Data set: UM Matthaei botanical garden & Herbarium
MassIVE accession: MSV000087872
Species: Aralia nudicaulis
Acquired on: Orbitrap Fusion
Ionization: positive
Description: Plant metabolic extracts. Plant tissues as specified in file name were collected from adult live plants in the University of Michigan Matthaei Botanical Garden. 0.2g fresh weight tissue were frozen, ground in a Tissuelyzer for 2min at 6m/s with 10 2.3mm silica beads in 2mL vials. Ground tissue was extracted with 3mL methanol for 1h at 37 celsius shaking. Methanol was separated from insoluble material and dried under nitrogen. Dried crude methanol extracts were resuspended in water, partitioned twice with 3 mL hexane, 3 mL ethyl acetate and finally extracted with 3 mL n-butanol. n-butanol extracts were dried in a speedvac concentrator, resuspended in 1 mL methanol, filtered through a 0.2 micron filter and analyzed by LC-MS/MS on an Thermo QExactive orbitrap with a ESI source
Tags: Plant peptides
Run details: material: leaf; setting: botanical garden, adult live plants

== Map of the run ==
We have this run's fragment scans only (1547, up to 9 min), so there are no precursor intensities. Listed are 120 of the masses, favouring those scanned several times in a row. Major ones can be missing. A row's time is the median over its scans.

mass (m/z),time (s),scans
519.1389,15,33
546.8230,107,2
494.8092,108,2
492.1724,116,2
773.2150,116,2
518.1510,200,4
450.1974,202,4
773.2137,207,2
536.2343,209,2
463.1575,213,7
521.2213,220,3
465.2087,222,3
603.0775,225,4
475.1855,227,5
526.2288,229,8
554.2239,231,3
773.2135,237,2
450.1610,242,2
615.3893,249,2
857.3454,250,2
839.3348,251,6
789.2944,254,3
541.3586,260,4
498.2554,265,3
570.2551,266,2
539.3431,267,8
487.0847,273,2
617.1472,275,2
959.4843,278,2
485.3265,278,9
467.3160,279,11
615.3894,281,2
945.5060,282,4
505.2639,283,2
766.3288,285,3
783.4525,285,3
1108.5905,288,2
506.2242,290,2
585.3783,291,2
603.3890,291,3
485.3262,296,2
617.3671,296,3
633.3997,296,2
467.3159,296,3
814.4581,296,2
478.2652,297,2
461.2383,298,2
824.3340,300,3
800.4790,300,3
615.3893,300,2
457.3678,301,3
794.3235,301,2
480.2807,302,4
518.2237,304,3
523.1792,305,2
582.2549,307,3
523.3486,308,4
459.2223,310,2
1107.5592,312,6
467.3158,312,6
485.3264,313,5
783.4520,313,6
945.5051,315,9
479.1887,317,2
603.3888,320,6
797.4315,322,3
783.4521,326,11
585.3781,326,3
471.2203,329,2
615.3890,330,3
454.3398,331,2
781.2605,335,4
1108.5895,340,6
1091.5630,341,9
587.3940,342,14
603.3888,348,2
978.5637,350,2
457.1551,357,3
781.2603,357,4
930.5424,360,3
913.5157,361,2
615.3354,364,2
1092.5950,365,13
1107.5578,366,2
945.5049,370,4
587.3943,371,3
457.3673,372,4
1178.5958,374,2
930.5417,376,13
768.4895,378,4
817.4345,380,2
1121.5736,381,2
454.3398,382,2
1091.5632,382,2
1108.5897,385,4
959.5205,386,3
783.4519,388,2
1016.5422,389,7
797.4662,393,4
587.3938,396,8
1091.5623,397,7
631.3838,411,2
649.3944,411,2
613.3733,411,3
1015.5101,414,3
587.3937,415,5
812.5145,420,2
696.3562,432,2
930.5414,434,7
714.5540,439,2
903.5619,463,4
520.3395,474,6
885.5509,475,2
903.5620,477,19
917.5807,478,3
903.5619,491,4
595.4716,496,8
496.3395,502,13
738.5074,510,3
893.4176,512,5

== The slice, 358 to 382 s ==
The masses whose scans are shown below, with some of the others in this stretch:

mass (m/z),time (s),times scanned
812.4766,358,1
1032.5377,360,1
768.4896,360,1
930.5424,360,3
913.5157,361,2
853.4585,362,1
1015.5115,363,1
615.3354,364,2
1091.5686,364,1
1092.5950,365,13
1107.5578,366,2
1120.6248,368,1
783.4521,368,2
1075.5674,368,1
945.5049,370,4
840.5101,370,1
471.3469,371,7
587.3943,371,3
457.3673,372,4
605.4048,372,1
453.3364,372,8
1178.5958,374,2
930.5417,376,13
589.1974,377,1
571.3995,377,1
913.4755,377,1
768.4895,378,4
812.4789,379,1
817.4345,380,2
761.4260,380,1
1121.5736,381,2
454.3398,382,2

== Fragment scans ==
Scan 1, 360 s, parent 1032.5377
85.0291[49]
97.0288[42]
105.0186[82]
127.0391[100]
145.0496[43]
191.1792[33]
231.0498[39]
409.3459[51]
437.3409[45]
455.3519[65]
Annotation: Likely formula C50H78O21 ([M+NH4]+, ion C50H82NO21+). (p = 0.98).
Peaks:
  m/z 455.3519 C30H47O3+
  m/z 437.3409 C30H45O2+
  m/z 409.3459 C29H45O+
  m/z 231.0498 C9H11O7+
  m/z 105.0186 C3H5O4+
  m/z 97.0288 C5H5O2+
  m/z 85.0291 C4H5O2+

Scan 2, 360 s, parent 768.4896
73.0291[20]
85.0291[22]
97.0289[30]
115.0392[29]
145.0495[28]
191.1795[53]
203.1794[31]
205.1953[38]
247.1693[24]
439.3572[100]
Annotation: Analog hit: Olean-12-en-28-oic acid, 3-[(3-O-beta-D-glucopyranosyl-beta-D-glucopyranuronosyl)oxy]-, (3beta)- | CC1(C)CCC2(C(=O)O)CCC3(C)C(=CCC4C5(C)CCC(OC6OC(C(=O)O)C(O)C(OC7OC(CO)C(O)C(O)C7O)C6O)C(C)(C)C5CCC43C)C2C1 | [M+NH4]+ | delta -43.9898 | -CO2. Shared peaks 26, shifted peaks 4. Formula C41H66O12, [M+NH4]+. The link is tentative.
Peaks:
  m/z 439.3572 C30H47O2+
  m/z 247.1693 C16H23O2+
  m/z 205.1953 C15H25+
  m/z 115.0392 C5H7O3+
  m/z 97.0289 C5H5O2+
  m/z 85.0291 C4H5O2+
  m/z 73.0291 C3H5O2+

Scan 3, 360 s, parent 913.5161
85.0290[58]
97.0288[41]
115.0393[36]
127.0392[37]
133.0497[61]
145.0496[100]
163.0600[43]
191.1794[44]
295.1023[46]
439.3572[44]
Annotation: [M+H]+ of C47H76O17; a weak lead is CC1(C)CCC2(C(=O)O)CCC3(C)C(=CCC4C5(C)CCC(OC6OCC(O)C(OC7OC(CO)C(O)C(O)C7OC7OC(CO)C(O)C(O)C7O)C6O)C(C)(C)C5CCC43C)C2C1 or something close to it. (p = 0.51).
Peaks:
  m/z 439.3572 C30H47O2+
  m/z 295.1023 C11H19O9+
  m/z 163.0600 C6H11O5+
  m/z 133.0497 C5H9O4+
  m/z 115.0393 C5H7O3+
  m/z 97.0288 C5H5O2+
  m/z 85.0290 C4H5O2+

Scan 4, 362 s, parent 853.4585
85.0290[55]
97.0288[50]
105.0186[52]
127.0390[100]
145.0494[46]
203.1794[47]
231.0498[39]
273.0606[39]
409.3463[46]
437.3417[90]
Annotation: Likely formula C44H68O16 ([M+H]+, ion C44H69O16+). (p = 0.99).
Peaks:
  m/z 437.3417 C30H45O2+
  m/z 409.3463 C29H45O+
  m/z 273.0606 C11H13O8+
  m/z 231.0498 C9H11O7+
  m/z 105.0186 C3H5O4+
  m/z 97.0288 C5H5O2+
  m/z 85.0290 C4H5O2+

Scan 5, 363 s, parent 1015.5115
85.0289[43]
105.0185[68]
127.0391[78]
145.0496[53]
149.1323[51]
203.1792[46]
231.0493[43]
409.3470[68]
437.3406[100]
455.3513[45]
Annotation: Elutes with scan 1, and the two masses fit one molecule, C50H78O21, as [M+NH4]+ there and [M+H]+ here. That would make the ion C50H79O21+.
Peaks:
  m/z 455.3513 C30H47O3+
  m/z 437.3406 C30H45O2+
  m/z 409.3470 C29H45O+
  m/z 231.0493 C9H11O7+
  m/z 105.0185 C3H5O4+
  m/z 85.0289 C4H5O2+

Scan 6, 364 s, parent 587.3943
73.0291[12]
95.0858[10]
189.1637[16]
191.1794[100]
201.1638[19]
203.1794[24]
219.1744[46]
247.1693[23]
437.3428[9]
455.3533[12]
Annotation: Ion formula C35H55O7+; adduct and structure open. (p = 1.00).
Peaks:
  m/z 455.3533 C30H47O3+
  m/z 437.3428 C30H45O2+
  m/z 247.1693 C16H23O2+
  m/z 219.1744 C15H23O+
  m/z 95.0858 C7H11+
  m/z 73.0291 C3H5O2+
Candidates, with the chance of each:
  ziyuglycoside II, CC1CCC2(C(=O)O)CCC3(C)C(=CCC4C5(C)CCC(OC6OCC(O)C(O)C6O)C(C)(C)C5CCC43C)C2C1(C)O as [M+H-H2O]+: 5%
  CC1C2C3=CCC4C5(C)CCC(OC6OCC(O)C(O)C6O)C(C)(C)C5CCC4(C)C3(C)CCC23CCC1(C)OC3=O as [M+H]+: 4%
  CC1=C2C3=CCC4C5(C)CCC(OC6OC(CO)C(O)C6O)C(C)(C)C5CCC4(C)C3(C)CCC2C(C(=O)O)CC1C as [M+H]+: 4%
  something else: 87%

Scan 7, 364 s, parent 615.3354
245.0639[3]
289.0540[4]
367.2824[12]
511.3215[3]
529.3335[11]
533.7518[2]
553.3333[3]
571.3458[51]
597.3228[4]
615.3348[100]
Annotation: Likely formula C29H52O12 ([M+Na]+, ion C29H52NaO12+). (p = 0.85).
Peaks:
  m/z 615.3348 C29H52NaO12+ precursor
  m/z 597.3228 C29H50NaO11+
  m/z 571.3458 C28H52NaO10+
  m/z 553.3333 C28H50NaO9+
  m/z 529.3335 C26H50NaO9+
  m/z 367.2824 C20H40NaO4+
  m/z 289.0540 C9H14NaO9+
  m/z 245.0639 C8H14NaO7+

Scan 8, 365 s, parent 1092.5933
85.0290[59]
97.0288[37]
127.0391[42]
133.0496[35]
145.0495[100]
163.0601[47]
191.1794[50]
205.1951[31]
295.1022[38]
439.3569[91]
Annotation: [M+NH4]+ of C53H86O22; a weak lead is CC1(C)CCC2(C(=O)OC3OC(CO)C(O)C(O)C3O)CCC3(C)C(=CCC4C5(C)CCC(OC6OC(CO)C(O)C(OC7OC(CO)C(O)C(O)C7OC7OCC(O)C(O)C7O)C6O)C(C)(C)C5CCC43C)C2C1 or something close to it. (p = 0.53).
Peaks:
  m/z 439.3569 C30H47O2+
  m/z 295.1022 C11H19O9+
  m/z 205.1951 C15H25+
  m/z 163.0601 C6H11O5+
  m/z 133.0496 C5H9O4+
  m/z 97.0288 C5H5O2+
  m/z 85.0290 C4H5O2+

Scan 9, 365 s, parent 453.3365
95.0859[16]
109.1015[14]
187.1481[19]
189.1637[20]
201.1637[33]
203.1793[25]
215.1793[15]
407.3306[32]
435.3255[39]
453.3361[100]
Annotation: Ion formula C30H45O3+; adduct and structure open. (p = 1.00).
Peaks:
  m/z 453.3361 C30H45O3+ precursor
  m/z 435.3255 C30H43O2+
  m/z 407.3306 C29H43O+
  m/z 215.1793 C16H23+
  m/z 187.1481 C14H19+
  m/z 109.1015 C8H13+
  m/z 95.0859 C7H11+

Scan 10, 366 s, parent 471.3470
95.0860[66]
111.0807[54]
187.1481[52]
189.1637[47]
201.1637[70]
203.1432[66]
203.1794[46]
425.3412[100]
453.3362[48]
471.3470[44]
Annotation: Ion formula C30H47O4+; adduct and structure open. (p = 1.00).
Peaks:
  m/z 471.3470 C30H47O4+ precursor
  m/z 453.3362 C30H45O3+
  m/z 425.3412 C29H45O2+
  m/z 203.1432 C14H19O+
  m/z 187.1481 C14H19+
  m/z 111.0807 C7H11O+
  m/z 95.0860 C7H11+

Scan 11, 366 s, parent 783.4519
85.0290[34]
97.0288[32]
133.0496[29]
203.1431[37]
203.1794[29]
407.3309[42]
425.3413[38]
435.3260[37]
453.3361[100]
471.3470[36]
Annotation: [M+H]+ of C41H66O14; probably 3-Ara-28-Glc-Bayogenin, CC1(C)CCC2(C(=O)OC3OC(CO)C(O)C(O)C3O)CCC3(C)C(=CCC4C5(C)CC(O)C(OC6OCC(O)C(O)C6O)C(C)(CO)C5CCC43C)C2C1 or a near isomer. (p = 0.78).
Peaks:
  m/z 471.3470 C30H47O4+
  m/z 453.3361 C30H45O3+
  m/z 435.3260 C30H43O2+
  m/z 425.3413 C29H45O2+
  m/z 407.3309 C29H43O+
  m/z 203.1431 C14H19O+
  m/z 133.0496 C5H9O4+
  m/z 97.0288 C5H5O2+
  m/z 85.0290 C4H5O2+

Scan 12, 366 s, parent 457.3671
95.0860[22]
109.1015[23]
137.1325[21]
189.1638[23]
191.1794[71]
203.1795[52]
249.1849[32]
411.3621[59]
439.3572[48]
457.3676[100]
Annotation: [M+H]+ of C30H48O3. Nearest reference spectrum Oleanolic acid, CC1(C)CCC2(C(=O)O)CCC3(C)C(=CCC4C5(C)CCC(O)C(C)(C)C5CCC43C)C2C1; the fit is partial, so an isomer is as likely. Ambiguous: Ursolic acid (CC1CCC2(C(=O)O)CCC3(C)C(=CCC4C5(C)CCC(O)C(C)(C)C5CCC43C)C2C1C) fits too.
Peaks:
  m/z 457.3676 C30H49O3+ precursor
  m/z 439.3572 C30H47O2+
  m/z 411.3621 C29H47O+
  m/z 249.1849 C16H25O2+
  m/z 109.1015 C8H13+
  m/z 95.0860 C7H11+

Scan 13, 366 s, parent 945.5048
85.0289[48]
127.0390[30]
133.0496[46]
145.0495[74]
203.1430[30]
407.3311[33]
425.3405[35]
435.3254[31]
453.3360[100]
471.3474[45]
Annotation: [M+H]+ of C47H76O19; a weak lead is CC1(C)CCC2(C(=O)OC3OC(COC4OCC(O)C(O)C4O)C(O)C(O)C3OC3OC(CO)C(O)C(O)C3O)CCC3(C)C(=CCC4C5(C)CC(O)C(O)C(C)(CO)C5CCC43C)C2C1 or something close to it. (p = 0.52). Class: Prenol lipids.
Peaks:
  m/z 471.3474 C30H47O4+
  m/z 453.3360 C30H45O3+
  m/z 435.3254 C30H43O2+
  m/z 425.3405 C29H45O2+
  m/z 407.3311 C29H43O+
  m/z 203.1430 C14H19O+
  m/z 133.0496 C5H9O4+
  m/z 85.0289 C4H5O2+

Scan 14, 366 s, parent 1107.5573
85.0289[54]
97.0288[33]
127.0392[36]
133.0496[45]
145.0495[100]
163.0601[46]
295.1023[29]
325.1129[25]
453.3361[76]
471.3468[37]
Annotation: [M+H]+ of C53H86O24; a weak lead is CC1(C)CCC2(C(=O)OC3OC(COC4OCC(O)C(O)C4O)C(O)C(OC4OC(CO)C(O)C(O)C4O)C3OC3OC(CO)C(O)C(O)C3O)CCC3(C)C(=CCC4C5(C)CC(O)C(O)C(C)(CO)C5CCC43C)C2C1 or something close to it. (p = 0.52).
Peaks:
  m/z 471.3468 C30H47O4+
  m/z 453.3361 C30H45O3+
  m/z 325.1129 C12H21O10+
  m/z 295.1023 C11H19O9+
  m/z 163.0601 C6H11O5+
  m/z 133.0496 C5H9O4+
  m/z 97.0288 C5H5O2+
  m/z 85.0289 C4H5O2+

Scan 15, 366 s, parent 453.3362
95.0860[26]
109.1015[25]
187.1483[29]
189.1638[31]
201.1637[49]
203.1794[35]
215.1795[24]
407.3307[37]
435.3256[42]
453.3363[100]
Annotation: Ion formula C30H45O3+; adduct and structure open. (p = 1.00). Class: Prenol lipids. May be an in-source fragment.
Peaks:
  m/z 453.3363 C30H45O3+ precursor
  m/z 435.3256 C30H43O2+
  m/z 407.3307 C29H43O+
  m/z 215.1795 C16H23+
  m/z 187.1483 C14H19+
  m/z 109.1015 C8H13+
  m/z 95.0860 C7H11+

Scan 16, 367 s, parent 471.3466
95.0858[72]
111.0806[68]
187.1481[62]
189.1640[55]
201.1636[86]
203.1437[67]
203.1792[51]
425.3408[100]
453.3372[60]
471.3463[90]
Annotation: Ion formula C30H47O4+; adduct and structure open. (p = 1.00).
Peaks:
  m/z 471.3463 C30H47O4+ precursor
  m/z 453.3372 C30H45O3+
  m/z 425.3408 C29H45O2+
  m/z 203.1437 C14H19O+
  m/z 187.1481 C14H19+
  m/z 111.0806 C7H11O+
  m/z 95.0858 C7H11+

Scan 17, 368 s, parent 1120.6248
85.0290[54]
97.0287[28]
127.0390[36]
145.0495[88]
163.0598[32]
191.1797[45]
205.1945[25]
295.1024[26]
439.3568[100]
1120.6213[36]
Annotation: Likely formula C55H90O22 ([M+NH4]+, ion C55H94NO22+). (p = 0.72).
Peaks:
  m/z 1120.6213 C55H94NO22+ precursor
  m/z 439.3568 C30H47O2+
  m/z 295.1024 C11H19O9+
  m/z 205.1945 C15H25+
  m/z 163.0598 C6H11O5+
  m/z 97.0287 C5H5O2+
  m/z 85.0290 C4H5O2+
Candidates for C55H90O22 [M+NH4]+, with the chance of each:
  COCC1OC(OC2CCC3(C)C(CCC4(C)C3CC=C3C5CC(C)(C)CCC5(C(=O)OC5OC(CO)C(O)C(O)C5O)CCC34C)C2(C)C)C(O)C(OC2OC(CO)C(O)C(O)C2OC2OC(C)C(O)C(O)C2O)C1O: 35%
  something else: 65%

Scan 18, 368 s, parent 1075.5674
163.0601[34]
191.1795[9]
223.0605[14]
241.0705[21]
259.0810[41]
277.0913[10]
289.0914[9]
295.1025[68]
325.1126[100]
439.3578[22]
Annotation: Elutes with scan 8, and together they fit one molecule, C53H86O22, as [M+NH4]+ there and [M+H]+ here. [M+H]+ of C53H86O22; a weak lead is CC1(C)CCC2(C(=O)OC3OC(CO)C(O)C(O)C3O)CCC3(C)C(=CCC4C5(C)CCC(OC6OC(CO)C(O)C(OC7OC(CO)C(O)C(O)C7OC7OCC(O)C(O)C7O)C6O)C(C)(C)C5CCC43C)C2C1 or something close to it. (p = 0.51). Class: Prenol lipids.
Peaks:
  m/z 439.3578 C30H47O2+
  m/z 325.1126 C12H21O10+
  m/z 295.1025 C11H19O9+
  m/z 289.0914 C12H17O8+
  m/z 277.0913 C11H17O8+
  m/z 259.0810 C11H15O7+
  m/z 241.0705 C11H13O6+
  m/z 223.0605 C11H11O5+
  m/z 163.0601 C6H11O5+

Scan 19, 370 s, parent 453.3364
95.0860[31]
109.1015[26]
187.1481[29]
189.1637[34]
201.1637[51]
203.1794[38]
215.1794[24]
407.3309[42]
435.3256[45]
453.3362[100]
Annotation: Ion formula C30H45O3+; adduct and structure open. May be an in-source fragment. (p = 1.00).
Peaks:
  m/z 453.3362 C30H45O3+ precursor
  m/z 435.3256 C30H43O2+
  m/z 407.3309 C29H43O+
  m/z 215.1794 C16H23+
  m/z 187.1481 C14H19+
  m/z 109.1015 C8H13+
  m/z 95.0860 C7H11+

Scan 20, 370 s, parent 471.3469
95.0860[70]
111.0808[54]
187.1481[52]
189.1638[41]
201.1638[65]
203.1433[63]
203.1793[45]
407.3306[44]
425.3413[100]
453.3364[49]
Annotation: Ion formula C30H47O4+; adduct and structure open. (p = 1.00).
Peaks:
  m/z 453.3364 C30H45O3+
  m/z 425.3413 C29H45O2+
  m/z 407.3306 C29H43O+
  m/z 203.1433 C14H19O+
  m/z 187.1481 C14H19+
  m/z 111.0808 C7H11O+
  m/z 95.0860 C7H11+

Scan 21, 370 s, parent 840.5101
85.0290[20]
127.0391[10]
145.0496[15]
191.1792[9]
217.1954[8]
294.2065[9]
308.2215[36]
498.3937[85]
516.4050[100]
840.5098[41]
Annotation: Likely formula C44H73NO14 ([M+H]+, ion C44H74NO14+). (p = 0.85).
Peaks:
  m/z 840.5098 C44H74NO14+ precursor
  m/z 516.4050 C32H54NO4+
  m/z 498.3937 C32H52NO3+
  m/z 308.2215 C18H30NO3+
  m/z 294.2065 C17H28NO3+
  m/z 217.1954 C16H25+
  m/z 85.0290 C4H5O2+

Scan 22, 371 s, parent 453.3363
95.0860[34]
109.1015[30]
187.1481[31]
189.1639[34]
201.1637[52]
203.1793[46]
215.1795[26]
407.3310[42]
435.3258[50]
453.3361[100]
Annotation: Ion formula C30H45O3+; adduct and structure open. (p = 1.00). Class: Prenol lipids. May be an in-source fragment.
Peaks:
  m/z 453.3361 C30H45O3+ precursor
  m/z 435.3258 C30H43O2+
  m/z 407.3310 C29H43O+
  m/z 215.1795 C16H23+
  m/z 187.1481 C14H19+
  m/z 109.1015 C8H13+
  m/z 95.0860 C7H11+

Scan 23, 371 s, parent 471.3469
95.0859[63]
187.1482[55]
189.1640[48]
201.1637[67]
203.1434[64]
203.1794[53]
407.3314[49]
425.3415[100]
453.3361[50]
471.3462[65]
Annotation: Ion formula C30H47O4+; adduct and structure open. (p = 1.00).
Peaks:
  m/z 471.3462 C30H47O4+ precursor
  m/z 453.3361 C30H45O3+
  m/z 425.3415 C29H45O2+
  m/z 407.3314 C29H43O+
  m/z 203.1434 C14H19O+
  m/z 187.1482 C14H19+
  m/z 95.0859 C7H11+

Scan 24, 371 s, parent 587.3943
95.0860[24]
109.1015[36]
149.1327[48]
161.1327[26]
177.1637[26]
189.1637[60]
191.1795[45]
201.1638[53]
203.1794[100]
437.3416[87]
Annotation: Ion formula C35H55O7+; adduct and structure open. (p = 0.92). Class: Prenol lipids.
Peaks:
  m/z 437.3416 C30H45O2+
  m/z 161.1327 C12H17+
  m/z 109.1015 C8H13+
  m/z 95.0860 C7H11+

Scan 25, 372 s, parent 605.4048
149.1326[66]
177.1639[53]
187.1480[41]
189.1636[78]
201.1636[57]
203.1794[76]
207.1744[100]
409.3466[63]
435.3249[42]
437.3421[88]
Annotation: [M+H]+ of C35H56O8; a weak lead is Cauloside A, CC1(C)CCC2(C(=O)O)CCC3(C)C(=CCC4C5(C)CCC(OC6OCC(O)C(O)C6O)C(C)(CO)C5CCC43C)C2C1 or something close to it. (p = 0.51).
Peaks:
  m/z 437.3421 C30H45O2+
  m/z 409.3466 C29H45O+
  m/z 207.1744 C14H23O+
  m/z 187.1480 C14H19+
Candidates for C35H56O8 [M+H]+, with the chance of each:
  Cauloside A, CC1(C)CCC2(C(=O)O)CCC3(C)C(=CCC4C5(C)CCC(OC6OCC(O)C(O)C6O)C(C)(CO)C5CCC43C)C2C1: 18%
  CC1(C)CCC2(C(=O)O)CCC3(C)C(=CCC4C5(C)CCC(OC6OC(CO)C(O)C6O)C(C)(CO)C5CCC43C)C2C1: 10%
  something else: 72%

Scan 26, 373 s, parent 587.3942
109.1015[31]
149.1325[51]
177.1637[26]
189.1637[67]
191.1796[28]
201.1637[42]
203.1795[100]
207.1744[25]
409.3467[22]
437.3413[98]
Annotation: Comes out with scan 25, and together they fit one molecule, C35H56O8, as [M+H]+ there and [M+H-H2O]+ here. The ion is then C35H55O7+.
Peaks:
  m/z 437.3413 C30H45O2+
  m/z 409.3467 C29H45O+
  m/z 207.1744 C14H23O+
  m/z 109.1015 C8H13+

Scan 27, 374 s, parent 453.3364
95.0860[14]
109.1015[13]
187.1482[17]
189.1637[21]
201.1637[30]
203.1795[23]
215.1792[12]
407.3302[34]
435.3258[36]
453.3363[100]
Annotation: Ion formula C30H45O3+; adduct and structure open. May be an in-source fragment. (p = 1.00).
Peaks:
  m/z 453.3363 C30H45O3+ precursor
  m/z 435.3258 C30H43O2+
  m/z 407.3302 C29H43O+
  m/z 215.1792 C16H23+
  m/z 187.1482 C14H19+
  m/z 109.1015 C8H13+
  m/z 95.0860 C7H11+

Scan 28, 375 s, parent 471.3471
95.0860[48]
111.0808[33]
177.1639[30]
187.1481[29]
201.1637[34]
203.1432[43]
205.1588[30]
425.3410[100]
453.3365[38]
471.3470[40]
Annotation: Ion formula C30H47O4+; adduct and structure open. (p = 1.00). Class: Prenol lipids.
Peaks:
  m/z 471.3470 C30H47O4+ precursor
  m/z 453.3365 C30H45O3+
  m/z 425.3410 C29H45O2+
  m/z 205.1588 C14H21O+
  m/z 203.1432 C14H19O+
  m/z 187.1481 C14H19+
  m/z 111.0808 C7H11O+
  m/z 95.0860 C7H11+

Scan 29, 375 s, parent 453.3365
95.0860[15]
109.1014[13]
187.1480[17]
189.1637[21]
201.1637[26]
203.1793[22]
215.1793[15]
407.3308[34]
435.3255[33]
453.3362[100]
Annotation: Ion formula C30H45O3+; adduct and structure open. May be an in-source fragment. (p = 1.00).
Peaks:
  m/z 453.3362 C30H45O3+ precursor
  m/z 435.3255 C30H43O2+
  m/z 407.3308 C29H43O+
  m/z 215.1793 C16H23+
  m/z 187.1480 C14H19+
  m/z 109.1014 C8H13+
  m/z 95.0860 C7H11+

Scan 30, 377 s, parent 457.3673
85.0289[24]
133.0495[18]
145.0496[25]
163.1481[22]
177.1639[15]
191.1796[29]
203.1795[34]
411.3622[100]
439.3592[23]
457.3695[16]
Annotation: Likely formula C30H48O3 ([M+H]+, ion C30H49O3+). (p = 0.94).
Peaks:
  m/z 457.3695 C30H49O3+ precursor
  m/z 439.3592 C30H47O2+
  m/z 411.3622 C29H47O+
  m/z 85.0289 C4H5O2+
Candidates for C30H48O3 [M+H]+, with the chance of each:
  Ursolic acid, CC1CCC2(C(=O)O)CCC3(C)C(=CCC4C5(C)CCC(O)C(C)(C)C5CCC43C)C2C1C: 14%
  CC(C)C1CCC2(C(=O)O)CCC3(C)C(CCC4C5(C)CCC(=O)C(C)(C)C5CCC43C)C12: 11%
  Oleanolic acid, CC1(C)CCC2(C(=O)O)CCC3(C)C(=CCC4C5(C)CCC(O)C(C)(C)C5CCC43C)C2C1: 8%
  Bacosine, C=C(C)C1CCC2(C)CCC3(C(=O)O)C(CCC4C5(C)CCC(O)C(C)(C)C5CCC43C)C12: 4%
  28-oxoallobetulin, CC1(C)CCC23CCC4(C)C(CCC5C6(C)CCC(O)C(C)(C)C6CCC54C)C2C1OC3=O: 4%
  something else: 59%

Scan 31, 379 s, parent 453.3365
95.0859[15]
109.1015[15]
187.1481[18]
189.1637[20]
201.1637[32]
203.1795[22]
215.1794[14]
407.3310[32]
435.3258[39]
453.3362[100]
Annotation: Ion formula C30H45O3+; adduct and structure open. (p = 1.00).
Peaks:
  m/z 453.3362 C30H45O3+ precursor
  m/z 435.3258 C30H43O2+
  m/z 407.3310 C29H43O+
  m/z 215.1794 C16H23+
  m/z 187.1481 C14H19+
  m/z 109.1015 C8H13+
  m/z 95.0859 C7H11+

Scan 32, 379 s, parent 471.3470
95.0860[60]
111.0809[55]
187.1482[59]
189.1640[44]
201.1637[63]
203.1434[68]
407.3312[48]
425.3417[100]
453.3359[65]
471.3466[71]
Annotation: Ion formula C30H47O4+; adduct and structure open. (p = 1.00). Class: Prenol lipids.
Peaks:
  m/z 471.3466 C30H47O4+ precursor
  m/z 453.3359 C30H45O3+
  m/z 425.3417 C29H45O2+
  m/z 407.3312 C29H43O+
  m/z 203.1434 C14H19O+
  m/z 187.1482 C14H19+
  m/z 111.0809 C7H11O+
  m/z 95.0860 C7H11+

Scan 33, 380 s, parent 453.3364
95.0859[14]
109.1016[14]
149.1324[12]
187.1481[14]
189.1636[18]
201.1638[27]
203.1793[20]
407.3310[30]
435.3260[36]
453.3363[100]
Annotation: Ion formula C30H45O3+; adduct and structure open. (p = 1.00). Class: Prenol lipids.
Peaks:
  m/z 453.3363 C30H45O3+ precursor
  m/z 435.3260 C30H43O2+
  m/z 407.3310 C29H43O+
  m/z 187.1481 C14H19+
  m/z 109.1016 C8H13+
  m/z 95.0859 C7H11+

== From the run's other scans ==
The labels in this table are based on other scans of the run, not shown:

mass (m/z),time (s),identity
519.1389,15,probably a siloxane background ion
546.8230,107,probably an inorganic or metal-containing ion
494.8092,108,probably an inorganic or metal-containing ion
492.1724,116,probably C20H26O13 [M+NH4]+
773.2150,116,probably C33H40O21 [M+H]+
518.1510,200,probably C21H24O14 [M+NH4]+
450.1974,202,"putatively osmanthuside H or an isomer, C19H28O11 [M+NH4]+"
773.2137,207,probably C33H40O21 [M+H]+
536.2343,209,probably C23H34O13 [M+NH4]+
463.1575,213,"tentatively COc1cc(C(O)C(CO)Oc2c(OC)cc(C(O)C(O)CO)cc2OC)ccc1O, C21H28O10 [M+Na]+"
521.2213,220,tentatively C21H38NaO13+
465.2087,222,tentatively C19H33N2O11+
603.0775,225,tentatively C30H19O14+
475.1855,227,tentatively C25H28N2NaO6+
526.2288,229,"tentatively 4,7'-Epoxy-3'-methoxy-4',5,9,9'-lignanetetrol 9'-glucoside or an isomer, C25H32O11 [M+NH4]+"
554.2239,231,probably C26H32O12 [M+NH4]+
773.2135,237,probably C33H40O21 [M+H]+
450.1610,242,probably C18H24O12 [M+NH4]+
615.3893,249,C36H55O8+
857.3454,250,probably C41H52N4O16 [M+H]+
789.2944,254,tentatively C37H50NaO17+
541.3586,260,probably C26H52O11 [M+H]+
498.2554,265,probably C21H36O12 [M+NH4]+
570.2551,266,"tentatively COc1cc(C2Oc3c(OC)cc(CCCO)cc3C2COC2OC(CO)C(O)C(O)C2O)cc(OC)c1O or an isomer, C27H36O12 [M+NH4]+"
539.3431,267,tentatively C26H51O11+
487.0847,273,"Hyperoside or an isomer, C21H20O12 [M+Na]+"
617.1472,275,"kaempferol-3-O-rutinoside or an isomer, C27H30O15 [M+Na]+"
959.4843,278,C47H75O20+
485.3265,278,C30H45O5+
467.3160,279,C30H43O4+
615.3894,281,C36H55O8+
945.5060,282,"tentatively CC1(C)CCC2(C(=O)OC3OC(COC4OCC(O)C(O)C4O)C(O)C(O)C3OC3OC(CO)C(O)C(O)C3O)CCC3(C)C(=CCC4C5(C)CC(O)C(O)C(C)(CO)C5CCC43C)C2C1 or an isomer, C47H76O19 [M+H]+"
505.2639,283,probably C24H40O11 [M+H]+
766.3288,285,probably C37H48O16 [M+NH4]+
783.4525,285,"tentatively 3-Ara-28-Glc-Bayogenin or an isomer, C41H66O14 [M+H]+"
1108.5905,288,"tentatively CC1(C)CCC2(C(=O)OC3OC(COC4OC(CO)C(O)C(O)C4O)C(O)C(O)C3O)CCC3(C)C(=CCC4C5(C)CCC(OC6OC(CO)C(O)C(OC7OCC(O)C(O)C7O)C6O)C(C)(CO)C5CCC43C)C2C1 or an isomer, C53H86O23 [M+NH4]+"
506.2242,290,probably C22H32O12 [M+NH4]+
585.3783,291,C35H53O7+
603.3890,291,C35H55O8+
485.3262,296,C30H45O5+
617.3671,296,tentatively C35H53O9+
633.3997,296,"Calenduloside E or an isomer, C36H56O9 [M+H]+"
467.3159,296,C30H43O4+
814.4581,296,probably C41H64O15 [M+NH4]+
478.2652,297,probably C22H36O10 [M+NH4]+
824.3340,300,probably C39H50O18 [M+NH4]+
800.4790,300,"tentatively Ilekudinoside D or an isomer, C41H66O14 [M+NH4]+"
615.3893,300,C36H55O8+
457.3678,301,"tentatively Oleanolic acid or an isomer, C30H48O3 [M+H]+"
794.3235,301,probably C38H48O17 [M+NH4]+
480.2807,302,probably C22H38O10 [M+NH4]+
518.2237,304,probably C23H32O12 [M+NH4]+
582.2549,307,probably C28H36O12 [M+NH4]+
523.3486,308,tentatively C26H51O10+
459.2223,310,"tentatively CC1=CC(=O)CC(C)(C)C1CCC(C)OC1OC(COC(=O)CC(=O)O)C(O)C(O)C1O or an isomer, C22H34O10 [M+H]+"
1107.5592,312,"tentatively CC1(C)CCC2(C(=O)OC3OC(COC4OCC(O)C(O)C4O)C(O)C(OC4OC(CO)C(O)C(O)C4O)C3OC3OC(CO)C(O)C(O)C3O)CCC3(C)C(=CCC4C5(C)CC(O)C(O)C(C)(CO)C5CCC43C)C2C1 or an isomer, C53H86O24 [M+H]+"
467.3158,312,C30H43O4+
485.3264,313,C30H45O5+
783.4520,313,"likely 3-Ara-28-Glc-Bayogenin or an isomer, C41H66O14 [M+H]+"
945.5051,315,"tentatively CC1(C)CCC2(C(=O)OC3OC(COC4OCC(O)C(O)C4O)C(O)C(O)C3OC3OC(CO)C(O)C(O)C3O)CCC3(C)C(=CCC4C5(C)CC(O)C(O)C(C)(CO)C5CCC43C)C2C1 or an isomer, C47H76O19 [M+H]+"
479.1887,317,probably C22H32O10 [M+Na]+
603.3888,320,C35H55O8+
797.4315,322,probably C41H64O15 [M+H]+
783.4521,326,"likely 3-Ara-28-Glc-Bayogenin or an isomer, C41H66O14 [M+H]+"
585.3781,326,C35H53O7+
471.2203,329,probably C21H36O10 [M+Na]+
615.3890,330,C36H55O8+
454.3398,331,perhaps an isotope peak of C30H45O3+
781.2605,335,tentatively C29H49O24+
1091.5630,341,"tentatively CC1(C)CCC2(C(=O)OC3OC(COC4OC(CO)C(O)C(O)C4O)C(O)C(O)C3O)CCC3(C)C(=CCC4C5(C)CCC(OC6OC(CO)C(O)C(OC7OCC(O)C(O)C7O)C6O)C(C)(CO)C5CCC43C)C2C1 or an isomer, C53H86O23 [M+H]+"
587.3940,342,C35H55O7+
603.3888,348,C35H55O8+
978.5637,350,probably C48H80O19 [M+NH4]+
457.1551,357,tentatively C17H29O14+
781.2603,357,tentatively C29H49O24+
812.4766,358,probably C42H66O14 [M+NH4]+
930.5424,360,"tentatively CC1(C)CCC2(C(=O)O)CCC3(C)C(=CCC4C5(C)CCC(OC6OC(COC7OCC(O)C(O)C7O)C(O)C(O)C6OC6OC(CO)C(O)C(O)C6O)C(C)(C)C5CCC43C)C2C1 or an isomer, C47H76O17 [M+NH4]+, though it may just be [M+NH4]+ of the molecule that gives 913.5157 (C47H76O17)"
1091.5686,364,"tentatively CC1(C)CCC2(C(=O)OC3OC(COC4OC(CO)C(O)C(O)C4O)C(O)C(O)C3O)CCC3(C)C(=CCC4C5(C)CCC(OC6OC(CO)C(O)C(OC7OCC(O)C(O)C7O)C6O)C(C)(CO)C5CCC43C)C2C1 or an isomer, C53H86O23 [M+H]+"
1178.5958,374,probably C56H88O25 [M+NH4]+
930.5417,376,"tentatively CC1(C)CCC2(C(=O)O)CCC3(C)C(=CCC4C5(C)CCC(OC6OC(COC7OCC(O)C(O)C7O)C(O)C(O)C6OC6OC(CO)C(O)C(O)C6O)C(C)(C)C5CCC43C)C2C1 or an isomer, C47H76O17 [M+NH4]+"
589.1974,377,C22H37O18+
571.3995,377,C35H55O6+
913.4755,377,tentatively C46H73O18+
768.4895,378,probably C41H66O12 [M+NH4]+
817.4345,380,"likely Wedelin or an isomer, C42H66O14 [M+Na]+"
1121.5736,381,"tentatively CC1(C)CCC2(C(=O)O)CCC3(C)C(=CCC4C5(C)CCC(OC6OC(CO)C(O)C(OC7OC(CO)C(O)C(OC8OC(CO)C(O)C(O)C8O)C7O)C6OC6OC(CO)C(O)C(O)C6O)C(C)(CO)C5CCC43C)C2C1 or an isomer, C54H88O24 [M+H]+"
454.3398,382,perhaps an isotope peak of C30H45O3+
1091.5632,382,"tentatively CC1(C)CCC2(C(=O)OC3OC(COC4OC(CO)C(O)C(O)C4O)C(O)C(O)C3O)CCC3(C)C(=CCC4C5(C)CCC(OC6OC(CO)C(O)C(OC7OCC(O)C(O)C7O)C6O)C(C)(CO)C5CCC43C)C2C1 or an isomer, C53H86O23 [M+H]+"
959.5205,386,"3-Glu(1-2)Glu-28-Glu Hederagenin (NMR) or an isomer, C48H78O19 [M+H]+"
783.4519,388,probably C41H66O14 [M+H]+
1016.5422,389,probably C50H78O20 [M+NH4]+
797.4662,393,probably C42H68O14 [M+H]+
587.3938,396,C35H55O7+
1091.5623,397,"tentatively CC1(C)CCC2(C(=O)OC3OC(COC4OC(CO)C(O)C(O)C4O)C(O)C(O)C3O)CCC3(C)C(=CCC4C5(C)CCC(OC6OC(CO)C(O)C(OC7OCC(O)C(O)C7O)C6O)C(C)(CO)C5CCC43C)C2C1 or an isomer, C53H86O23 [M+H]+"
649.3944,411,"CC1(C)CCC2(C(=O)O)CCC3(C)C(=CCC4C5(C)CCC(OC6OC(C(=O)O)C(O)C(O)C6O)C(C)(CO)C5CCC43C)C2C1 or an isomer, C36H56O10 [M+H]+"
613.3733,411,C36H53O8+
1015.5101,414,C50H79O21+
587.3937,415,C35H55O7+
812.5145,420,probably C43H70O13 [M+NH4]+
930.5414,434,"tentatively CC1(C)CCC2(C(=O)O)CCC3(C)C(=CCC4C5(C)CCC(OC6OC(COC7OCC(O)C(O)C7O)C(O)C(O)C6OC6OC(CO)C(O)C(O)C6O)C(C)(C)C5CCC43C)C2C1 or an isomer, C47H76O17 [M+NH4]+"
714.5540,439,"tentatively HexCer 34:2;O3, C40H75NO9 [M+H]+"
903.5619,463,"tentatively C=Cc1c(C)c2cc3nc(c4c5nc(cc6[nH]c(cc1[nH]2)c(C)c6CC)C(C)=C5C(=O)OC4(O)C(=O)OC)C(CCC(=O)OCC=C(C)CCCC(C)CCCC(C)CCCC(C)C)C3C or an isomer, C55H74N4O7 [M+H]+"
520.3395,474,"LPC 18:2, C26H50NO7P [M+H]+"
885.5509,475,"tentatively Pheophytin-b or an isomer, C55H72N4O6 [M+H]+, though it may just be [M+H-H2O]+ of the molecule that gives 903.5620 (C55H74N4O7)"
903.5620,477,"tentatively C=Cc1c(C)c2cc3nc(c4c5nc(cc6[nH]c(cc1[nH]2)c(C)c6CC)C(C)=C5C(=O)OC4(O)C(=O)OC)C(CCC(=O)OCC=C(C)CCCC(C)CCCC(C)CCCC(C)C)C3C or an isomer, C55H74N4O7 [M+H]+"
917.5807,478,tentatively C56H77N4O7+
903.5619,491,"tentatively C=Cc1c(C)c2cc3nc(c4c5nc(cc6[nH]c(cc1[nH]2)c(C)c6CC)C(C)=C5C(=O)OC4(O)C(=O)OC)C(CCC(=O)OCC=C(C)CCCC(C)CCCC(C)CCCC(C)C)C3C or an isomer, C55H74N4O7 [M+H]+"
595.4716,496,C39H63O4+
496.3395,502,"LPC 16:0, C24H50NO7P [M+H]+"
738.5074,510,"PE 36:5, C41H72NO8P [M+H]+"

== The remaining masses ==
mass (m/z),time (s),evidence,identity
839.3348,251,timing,probably [M+H-H2O]+ of the molecule that gives 857.3454 (C41H52N4O16)
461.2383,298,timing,probably [M+H]+ of the molecule that gives 478.2652 (C22H36O10)
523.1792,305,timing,probably [M+Na]+ of the molecule that gives 518.2237 (C23H32O12)
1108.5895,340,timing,probably [M+NH4]+ of the molecule that gives 1091.5630 (C53H86O23)
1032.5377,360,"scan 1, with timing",probably [M+NH4]+ of the molecule that gives 1015.5115 (C50H78O21)
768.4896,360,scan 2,probably C41H66O12 [M+NH4]+
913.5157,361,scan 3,"tentatively CC1(C)CCC2(C(=O)O)CCC3(C)C(=CCC4C5(C)CCC(OC6OCC(O)C(OC7OC(CO)C(O)C(O)C7OC7OC(CO)C(O)C(O)C7O)C6O)C(C)(C)C5CCC43C)C2C1 or an isomer, C47H76O17 [M+H]+"
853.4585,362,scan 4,probably C44H68O16 [M+H]+
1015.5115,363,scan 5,probably C50H78O21 [M+H]+
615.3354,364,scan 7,probably C29H52O12 [M+Na]+
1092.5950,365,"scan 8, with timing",probably [M+NH4]+ of the molecule that gives 1075.5674 (C53H86O22)
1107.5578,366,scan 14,"tentatively CC1(C)CCC2(C(=O)OC3OC(COC4OCC(O)C(O)C4O)C(O)C(OC4OC(CO)C(O)C(O)C4O)C3OC3OC(CO)C(O)C(O)C3O)CCC3(C)C(=CCC4C5(C)CC(O)C(O)C(C)(CO)C5CCC43C)C2C1 or an isomer, C53H86O24 [M+H]+"
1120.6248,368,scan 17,probably C55H90O22 [M+NH4]+
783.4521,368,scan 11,"likely 3-Ara-28-Glc-Bayogenin or an isomer, C41H66O14 [M+H]+"
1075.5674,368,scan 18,"tentatively CC1(C)CCC2(C(=O)OC3OC(CO)C(O)C(O)C3O)CCC3(C)C(=CCC4C5(C)CCC(OC6OC(CO)C(O)C(OC7OC(CO)C(O)C(O)C7OC7OCC(O)C(O)C7O)C6O)C(C)(C)C5CCC43C)C2C1 or an isomer, C53H86O22 [M+H]+"
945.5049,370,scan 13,"tentatively CC1(C)CCC2(C(=O)OC3OC(COC4OCC(O)C(O)C4O)C(O)C(O)C3OC3OC(CO)C(O)C(O)C3O)CCC3(C)C(=CCC4C5(C)CC(O)C(O)C(C)(CO)C5CCC43C)C2C1 or an isomer, C47H76O19 [M+H]+"
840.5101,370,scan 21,probably C44H73NO14 [M+H]+
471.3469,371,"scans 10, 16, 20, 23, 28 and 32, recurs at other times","C30H47O4+ (perhaps background, or a peak's tail)"
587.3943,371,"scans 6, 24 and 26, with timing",probably [M+H-H2O]+ of the molecule that gives 605.4048 (tentatively Cauloside A or an isomer)
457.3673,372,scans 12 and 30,"tentatively Oleanolic acid or an isomer, C30H48O3 [M+H]+"
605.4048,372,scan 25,"tentatively Cauloside A or an isomer, C35H56O8 [M+H]+"
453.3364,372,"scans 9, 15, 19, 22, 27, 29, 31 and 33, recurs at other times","C30H45O3+ (perhaps background, or a peak's tail)"
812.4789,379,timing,probably [M+NH4]+ of the molecule that gives 817.4345 (likely Wedelin or an isomer)
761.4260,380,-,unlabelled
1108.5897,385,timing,probably [M+NH4]+ of the molecule that gives 1091.5632 (C53H86O23)
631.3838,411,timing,probably [M+H-H2O]+ of the molecule that gives 649.3944 (C36H56O10)
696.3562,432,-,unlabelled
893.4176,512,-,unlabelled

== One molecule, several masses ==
- At 250 s, 2 masses probably come from one molecule, C41H52N4O16: 857.3454 [M+H]+ and 839.3348 [M+H-H2O]+.
- At 297 s, 2 masses probably come from one molecule, C22H36O10: 478.2652 [M+NH4]+ and 461.2383 [M+H]+.
- At 304 s, 2 masses probably come from one molecule, C23H32O12: 518.2237 [M+NH4]+ and 523.1792 [M+Na]+.
- At 341 s, 2 masses probably come from one molecule, tentatively CC1(C)CCC2(C(=O)OC3OC(COC4OC(CO)C(O)C(O)C4O)C(O)C(O)C3O)CCC3(C)C(=CCC4C5(C)CCC(OC6OC(CO)C(O)C(OC7OCC(O)C(O)C7O)C6O)C(C)(CO)C5CCC43C)C2C1 or an isomer (C53H86O23): 1091.5630 [M+H]+ and 1108.5895 [M+NH4]+.
- At 363 s, 2 masses probably come from one molecule, C50H78O21: 1015.5115 [M+H]+ and 1032.5377 [M+NH4]+.
- At 368 s, 2 masses probably come from one molecule, tentatively CC1(C)CCC2(C(=O)OC3OC(CO)C(O)C(O)C3O)CCC3(C)C(=CCC4C5(C)CCC(OC6OC(CO)C(O)C(OC7OC(CO)C(O)C(O)C7OC7OCC(O)C(O)C7O)C6O)C(C)(C)C5CCC43C)C2C1 or an isomer (C53H86O22): 1075.5674 [M+H]+ and 1092.5950 [M+NH4]+.
- At 372 s, 2 masses probably come from one molecule, tentatively Cauloside A or an isomer (C35H56O8): 605.4048 [M+H]+ and 587.3943 [M+H-H2O]+.
- At 380 s, 2 masses probably come from one molecule, likely Wedelin or an isomer (C42H66O14): 817.4345 [M+Na]+ and 812.4789 [M+NH4]+.
- At 382 s, 2 masses probably come from one molecule, tentatively CC1(C)CCC2(C(=O)OC3OC(COC4OC(CO)C(O)C(O)C4O)C(O)C(O)C3O)CCC3(C)C(=CCC4C5(C)CCC(OC6OC(CO)C(O)C(OC7OCC(O)C(O)C7O)C6O)C(C)(CO)C5CCC43C)C2C1 or an isomer (C53H86O23): 1091.5632 [M+H]+ and 1108.5897 [M+NH4]+.
- At 411 s, 2 masses probably come from one molecule, CC1(C)CCC2(C(=O)O)CCC3(C)C(=CCC4C5(C)CCC(OC6OC(C(=O)O)C(O)C(O)C6O)C(C)(CO)C5CCC43C)C2C1 or an isomer (C36H56O10): 649.3944 [M+H]+ and 631.3838 [M+H-H2O]+.